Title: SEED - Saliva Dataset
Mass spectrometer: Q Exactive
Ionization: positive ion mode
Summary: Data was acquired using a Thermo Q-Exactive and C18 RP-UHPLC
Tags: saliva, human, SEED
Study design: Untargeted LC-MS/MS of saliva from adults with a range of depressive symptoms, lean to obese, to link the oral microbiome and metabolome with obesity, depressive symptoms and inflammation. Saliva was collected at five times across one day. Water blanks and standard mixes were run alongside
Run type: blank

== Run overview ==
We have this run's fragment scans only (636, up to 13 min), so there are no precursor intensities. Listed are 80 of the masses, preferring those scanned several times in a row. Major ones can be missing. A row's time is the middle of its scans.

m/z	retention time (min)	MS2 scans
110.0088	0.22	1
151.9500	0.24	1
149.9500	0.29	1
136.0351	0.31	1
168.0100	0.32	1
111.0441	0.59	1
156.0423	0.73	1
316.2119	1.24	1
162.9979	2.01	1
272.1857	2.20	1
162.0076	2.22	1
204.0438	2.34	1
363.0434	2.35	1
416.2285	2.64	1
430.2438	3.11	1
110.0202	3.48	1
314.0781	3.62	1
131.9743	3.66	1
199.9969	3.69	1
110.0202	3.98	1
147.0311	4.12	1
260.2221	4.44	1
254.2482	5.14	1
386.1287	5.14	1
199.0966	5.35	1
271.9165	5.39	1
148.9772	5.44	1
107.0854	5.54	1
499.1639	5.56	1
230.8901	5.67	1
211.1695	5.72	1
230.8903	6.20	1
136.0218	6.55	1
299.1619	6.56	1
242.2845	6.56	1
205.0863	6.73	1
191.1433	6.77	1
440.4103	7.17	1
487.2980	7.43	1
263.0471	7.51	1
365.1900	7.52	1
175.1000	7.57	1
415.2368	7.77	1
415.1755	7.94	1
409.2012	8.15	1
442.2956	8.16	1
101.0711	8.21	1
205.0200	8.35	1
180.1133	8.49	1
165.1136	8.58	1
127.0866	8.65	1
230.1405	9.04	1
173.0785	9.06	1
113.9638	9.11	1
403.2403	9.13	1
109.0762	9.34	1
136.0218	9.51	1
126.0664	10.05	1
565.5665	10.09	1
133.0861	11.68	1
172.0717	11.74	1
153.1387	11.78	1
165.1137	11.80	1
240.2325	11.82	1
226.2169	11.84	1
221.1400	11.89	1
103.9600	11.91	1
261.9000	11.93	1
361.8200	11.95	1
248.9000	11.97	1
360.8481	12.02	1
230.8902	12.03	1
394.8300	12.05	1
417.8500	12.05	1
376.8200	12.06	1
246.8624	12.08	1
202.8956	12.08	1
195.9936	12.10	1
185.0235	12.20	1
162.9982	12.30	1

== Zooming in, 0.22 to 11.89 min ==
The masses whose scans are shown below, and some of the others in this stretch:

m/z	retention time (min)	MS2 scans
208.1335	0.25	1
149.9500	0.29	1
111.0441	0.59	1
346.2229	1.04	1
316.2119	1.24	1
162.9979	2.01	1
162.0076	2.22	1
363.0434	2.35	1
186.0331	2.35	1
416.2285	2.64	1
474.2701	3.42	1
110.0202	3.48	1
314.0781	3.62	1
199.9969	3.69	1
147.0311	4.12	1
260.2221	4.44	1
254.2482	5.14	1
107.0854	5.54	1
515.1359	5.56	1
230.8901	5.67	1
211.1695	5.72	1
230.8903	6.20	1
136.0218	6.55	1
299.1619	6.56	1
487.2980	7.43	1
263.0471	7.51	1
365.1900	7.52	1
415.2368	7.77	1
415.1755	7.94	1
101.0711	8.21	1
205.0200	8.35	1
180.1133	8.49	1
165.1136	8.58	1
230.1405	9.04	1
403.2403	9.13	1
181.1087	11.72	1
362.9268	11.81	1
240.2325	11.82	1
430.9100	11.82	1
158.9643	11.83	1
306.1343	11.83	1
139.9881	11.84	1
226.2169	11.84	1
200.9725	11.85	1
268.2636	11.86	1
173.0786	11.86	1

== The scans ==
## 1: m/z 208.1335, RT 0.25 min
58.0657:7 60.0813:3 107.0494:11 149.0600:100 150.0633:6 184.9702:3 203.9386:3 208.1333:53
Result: The ion is C12H18NO2+.
Fragment ions:
- 58.0657 = C3H8N+
- 107.0494 = C7H7O+
- 149.0600 = C9H9O2+ loss of C3H9N
- 208.1333 = precursor

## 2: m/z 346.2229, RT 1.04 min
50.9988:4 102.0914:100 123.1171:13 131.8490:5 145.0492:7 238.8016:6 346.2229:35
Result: Ion C17H32NO6+, likely [M+H]+ of C17H31NO6; structure open.
Chance of each structure for C17H31NO6 [M+H]+:
- CC1(C)CC(OC(=O)CCC(=O)OCCO)CC(C)(C)N1CCO (in silico), p=0.16
- CC1(C)CC(OCCOC(=O)CCC(=O)O)CC(C)(C)N1CCO (in silico), p=0.05
- not listed, p=0.79
Fragment ions:
- 102.0914 = C5H12NO+
- 123.1171 = C9H15+
- 145.0492 = C6H9O4+
- 346.2229 = precursor

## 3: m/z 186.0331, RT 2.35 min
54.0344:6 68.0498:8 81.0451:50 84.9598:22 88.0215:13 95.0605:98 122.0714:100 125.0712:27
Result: The ion is C6H8N3O2S+.
Fragment ions:
- 54.0344 = C3H4N+
- 68.0498 = C4H6N+
- 81.0451 = C4H5N2+
- 88.0215 = C3H6NS+ loss of C3H2N2O2
- 95.0605 = C5H7N2+ loss of CHNO2S
- 122.0714 = C6H8N3+ loss of O2S

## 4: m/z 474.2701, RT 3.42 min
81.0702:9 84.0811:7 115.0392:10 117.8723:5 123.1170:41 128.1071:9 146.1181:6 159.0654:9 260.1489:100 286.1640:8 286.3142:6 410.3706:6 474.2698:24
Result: Ion C23H40NO9+, likely [M+H]+ of C23H39NO9; structure open.
Chance of each structure for C23H39NO9 [M+H]+:
- COC(=O)CCC(=O)OCCOCCN1C(C)(C)CC(OC(=O)CCC(=O)OC)CC1(C)C (in silico), p=0.22
- not listed, p=0.78
Fragment ions:
- 81.0702 = C6H9+
- 84.0811 = C5H10N+
- 115.0392 = C5H7O3+
- 123.1170 = C9H15+
- 128.1071 = C7H14NO+
- 146.1181 = C7H16NO2+
- 159.0654 = C7H11O4+
- 260.1489 = C12H22NO5+
- 286.1640 = C14H24NO5+
- 474.2698 = precursor

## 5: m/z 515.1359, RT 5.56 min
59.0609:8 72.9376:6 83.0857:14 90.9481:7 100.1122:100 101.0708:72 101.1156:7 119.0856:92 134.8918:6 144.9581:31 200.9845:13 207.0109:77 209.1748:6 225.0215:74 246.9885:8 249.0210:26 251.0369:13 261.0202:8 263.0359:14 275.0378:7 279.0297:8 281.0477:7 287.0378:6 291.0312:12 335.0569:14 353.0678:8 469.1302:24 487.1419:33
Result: Formula C20H29Cl2FN2O8 ([M+H]+), rings plus double bonds: 6. No structure assigned.
Fragment ions:
- 59.0609 = C2H7N2+
- 83.0857 = C6H11+
- 100.1122 = C6H14N+
- 101.0708 = C4H9N2O+
- 119.0856 = C9H11+
- 207.0109 = C4H10Cl2FN2O2+
- 287.0378 = C17H13Cl2+
- 469.1302 = C19H28Cl2FN2O6+ loss of CH2O2
- 487.1419 = C19H30Cl2FN2O7+ loss of CO

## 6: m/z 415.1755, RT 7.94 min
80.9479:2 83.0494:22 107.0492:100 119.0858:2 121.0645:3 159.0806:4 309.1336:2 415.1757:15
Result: Ion formula probably C23H27O7+. This ion alone may not settle the call.
Fragment ions:
- 83.0494 = C5H7O+
- 107.0492 = C7H7O+
- 415.1757 = precursor

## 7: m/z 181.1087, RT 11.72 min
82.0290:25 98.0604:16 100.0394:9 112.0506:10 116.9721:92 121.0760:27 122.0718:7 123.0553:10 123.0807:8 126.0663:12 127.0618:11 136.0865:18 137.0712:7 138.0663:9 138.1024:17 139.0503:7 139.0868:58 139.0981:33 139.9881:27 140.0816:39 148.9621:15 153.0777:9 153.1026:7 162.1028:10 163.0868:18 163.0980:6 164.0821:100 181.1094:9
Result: The ion is C8H13N4O+.
Fragment ions:
- 82.0290 = C4H4NO+ loss of C4H9N3
- 98.0604 = C5H8NO+ loss of C3H5N3
- 112.0506 = C4H6N3O+ loss of C4H7N
- 121.0760 = C7H9N2+ loss of CH4N2O
- 122.0718 = C6H8N3+ loss of C2H5NO
- 123.0553 = C6H7N2O+ loss of C2H6N2
- 126.0663 = C5H8N3O+ loss of C3H5N
- 127.0618 = C4H7N4O+ loss of C4H6
- 136.0865 = C7H10N3+ loss of CH3NO
- 137.0712 = C7H9N2O+ loss of CH4N2
- 138.0663 = C6H8N3O+ loss of C2H5N
- 138.1024 = C7H12N3+ loss of HNCO
- 139.0868 = C7H11N2O+ loss of CH2N2
- 139.0981 = C6H11N4+ loss of C2H2O
- 140.0816 = C6H10N3O+ loss of C2H3N
- 153.0777 = C6H9N4O+ loss of C2H4
- 163.0980 = C8H11N4+ loss of H2O
- 164.0821 = C8H10N3O+ loss of NH3
- 181.1094 = precursor

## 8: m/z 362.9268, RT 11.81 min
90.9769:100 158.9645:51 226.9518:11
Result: Reads as salt cluster ion.

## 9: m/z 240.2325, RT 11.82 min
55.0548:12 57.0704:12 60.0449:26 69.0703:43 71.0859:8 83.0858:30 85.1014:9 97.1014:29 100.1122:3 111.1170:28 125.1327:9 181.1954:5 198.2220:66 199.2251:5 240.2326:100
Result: Level 3: related to the [M+H-H2O]+ ion of N-(10-hydroxy-10-methylundecyl)acetamide, CC(=O)NCCCCCCCCCC(C)(C)O, with +CH2 (+14.0157 Da). 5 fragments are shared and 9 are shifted. Ion formula C15H30NO+. Most simply one more CH2 (methylated form or homolog), position undetermined. The link is tentative.
Fragment ions:
- 55.0548 = C4H7+
- 57.0704 = C4H9+
- 60.0449 = C2H6NO+
- 69.0703 = C5H9+
- 71.0859 = C5H11+
- 83.0858 = C6H11+
- 85.1014 = C6H13+
- 97.1014 = C7H13+
- 100.1122 = C6H14N+
- 111.1170 = C8H15+
- 125.1327 = C9H17+
- 198.2220 = C13H28N+ loss of C2H2O
- 240.2326 = precursor

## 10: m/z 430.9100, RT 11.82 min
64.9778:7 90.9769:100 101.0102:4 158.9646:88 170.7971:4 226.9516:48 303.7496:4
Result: Reads as salt cluster ion.

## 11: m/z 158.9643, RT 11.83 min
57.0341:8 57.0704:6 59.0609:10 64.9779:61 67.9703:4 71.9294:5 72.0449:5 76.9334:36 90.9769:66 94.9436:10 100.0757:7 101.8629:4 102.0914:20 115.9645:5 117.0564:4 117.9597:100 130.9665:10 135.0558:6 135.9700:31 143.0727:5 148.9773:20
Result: Reads as salt cluster ion.

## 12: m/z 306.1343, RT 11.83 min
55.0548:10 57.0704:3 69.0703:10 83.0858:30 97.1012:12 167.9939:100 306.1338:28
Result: Ion formula probably C17H24NS2+.
Fragment ions:
- 55.0548 = C4H7+
- 69.0703 = C5H9+
- 83.0858 = C6H11+
- 97.1012 = C7H13+
- 167.9939 = C7H6NS2+
- 306.1338 = precursor

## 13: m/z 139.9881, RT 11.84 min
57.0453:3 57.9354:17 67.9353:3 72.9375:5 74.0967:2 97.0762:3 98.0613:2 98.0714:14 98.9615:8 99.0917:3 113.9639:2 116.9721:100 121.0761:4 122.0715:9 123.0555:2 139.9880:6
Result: Reads as nickel adduct ion (NiC4H6N2+).

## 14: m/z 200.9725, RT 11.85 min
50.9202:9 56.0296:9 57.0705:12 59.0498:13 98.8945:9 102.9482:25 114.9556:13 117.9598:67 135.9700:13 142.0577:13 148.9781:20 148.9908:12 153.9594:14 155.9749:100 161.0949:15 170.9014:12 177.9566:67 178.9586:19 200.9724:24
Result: Reads as inorganic or metal-containing ion. A better scan would help confirm this.

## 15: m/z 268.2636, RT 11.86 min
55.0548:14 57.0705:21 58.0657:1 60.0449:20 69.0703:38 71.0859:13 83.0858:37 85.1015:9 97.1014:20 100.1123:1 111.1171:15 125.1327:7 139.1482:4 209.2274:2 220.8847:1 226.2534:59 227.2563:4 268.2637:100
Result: Ion C17H34NO+, likely [M+H]+ of C17H33NO; structure open.
Chance of each structure for C17H33NO [M+H]+:
- N-[(E)-pentadec-2-enyl]acetamide, CCCCCCCCCCCCC=CCNC(C)=O, p=0.26
- not listed, p=0.74
Fragment ions:
- 55.0548 = C4H7+
- 57.0705 = C4H9+
- 60.0449 = C2H6NO+
- 69.0703 = C5H9+
- 71.0859 = C5H11+
- 83.0858 = C6H11+
- 85.1015 = C6H13+
- 97.1014 = C7H13+
- 111.1171 = C8H15+
- 125.1327 = C9H17+
- 139.1482 = C10H19+
- 226.2534 = C15H32N+ loss of C2H2O
- 268.2637 = precursor

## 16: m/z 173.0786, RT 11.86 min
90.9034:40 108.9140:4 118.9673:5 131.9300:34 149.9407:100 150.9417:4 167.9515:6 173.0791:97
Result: Reads as inorganic or metal-containing ion.

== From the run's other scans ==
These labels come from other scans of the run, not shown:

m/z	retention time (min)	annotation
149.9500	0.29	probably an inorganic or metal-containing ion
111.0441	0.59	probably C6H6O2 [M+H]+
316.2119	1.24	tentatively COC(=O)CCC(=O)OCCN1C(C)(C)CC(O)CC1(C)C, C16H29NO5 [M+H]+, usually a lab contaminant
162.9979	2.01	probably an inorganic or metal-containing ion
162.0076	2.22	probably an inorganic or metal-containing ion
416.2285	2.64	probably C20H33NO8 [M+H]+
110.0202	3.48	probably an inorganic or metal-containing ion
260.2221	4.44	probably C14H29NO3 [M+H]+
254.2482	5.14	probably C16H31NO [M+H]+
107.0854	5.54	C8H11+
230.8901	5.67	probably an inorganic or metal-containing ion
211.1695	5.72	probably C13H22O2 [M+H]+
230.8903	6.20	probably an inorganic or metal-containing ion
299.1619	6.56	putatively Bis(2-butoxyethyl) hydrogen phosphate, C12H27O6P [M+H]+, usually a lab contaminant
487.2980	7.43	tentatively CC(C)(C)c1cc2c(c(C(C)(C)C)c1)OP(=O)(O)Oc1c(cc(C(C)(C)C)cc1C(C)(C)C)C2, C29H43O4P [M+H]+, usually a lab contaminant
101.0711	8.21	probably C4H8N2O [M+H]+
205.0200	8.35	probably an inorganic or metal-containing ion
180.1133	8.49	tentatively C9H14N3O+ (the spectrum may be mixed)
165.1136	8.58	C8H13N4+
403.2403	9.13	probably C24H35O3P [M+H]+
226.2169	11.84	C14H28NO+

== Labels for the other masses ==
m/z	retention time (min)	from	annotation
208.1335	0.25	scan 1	C12H18NO2+
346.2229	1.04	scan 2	probably C17H31NO6 [M+H]+
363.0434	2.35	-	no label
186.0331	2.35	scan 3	C6H8N3O2S+
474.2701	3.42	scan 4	probably C23H39NO9 [M+H]+
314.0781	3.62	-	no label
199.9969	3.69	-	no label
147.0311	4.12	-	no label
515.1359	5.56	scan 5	probably C20H29Cl2FN2O8 [M+H]+
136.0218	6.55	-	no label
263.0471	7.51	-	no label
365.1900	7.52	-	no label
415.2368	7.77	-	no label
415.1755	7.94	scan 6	tentatively C23H27O7+
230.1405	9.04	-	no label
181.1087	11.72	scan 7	C8H13N4O+
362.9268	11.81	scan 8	probably a salt cluster ion
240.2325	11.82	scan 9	C15H30NO+
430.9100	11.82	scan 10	probably a salt cluster ion
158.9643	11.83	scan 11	probably a salt cluster ion
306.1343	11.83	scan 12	tentatively C17H24NS2+
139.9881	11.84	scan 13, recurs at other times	probably a nickel adduct ion (perhaps background, or a peak's tail)
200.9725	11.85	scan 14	probably an inorganic or metal-containing ion
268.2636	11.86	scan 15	probably C17H33NO [M+H]+
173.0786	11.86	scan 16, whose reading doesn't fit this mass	no label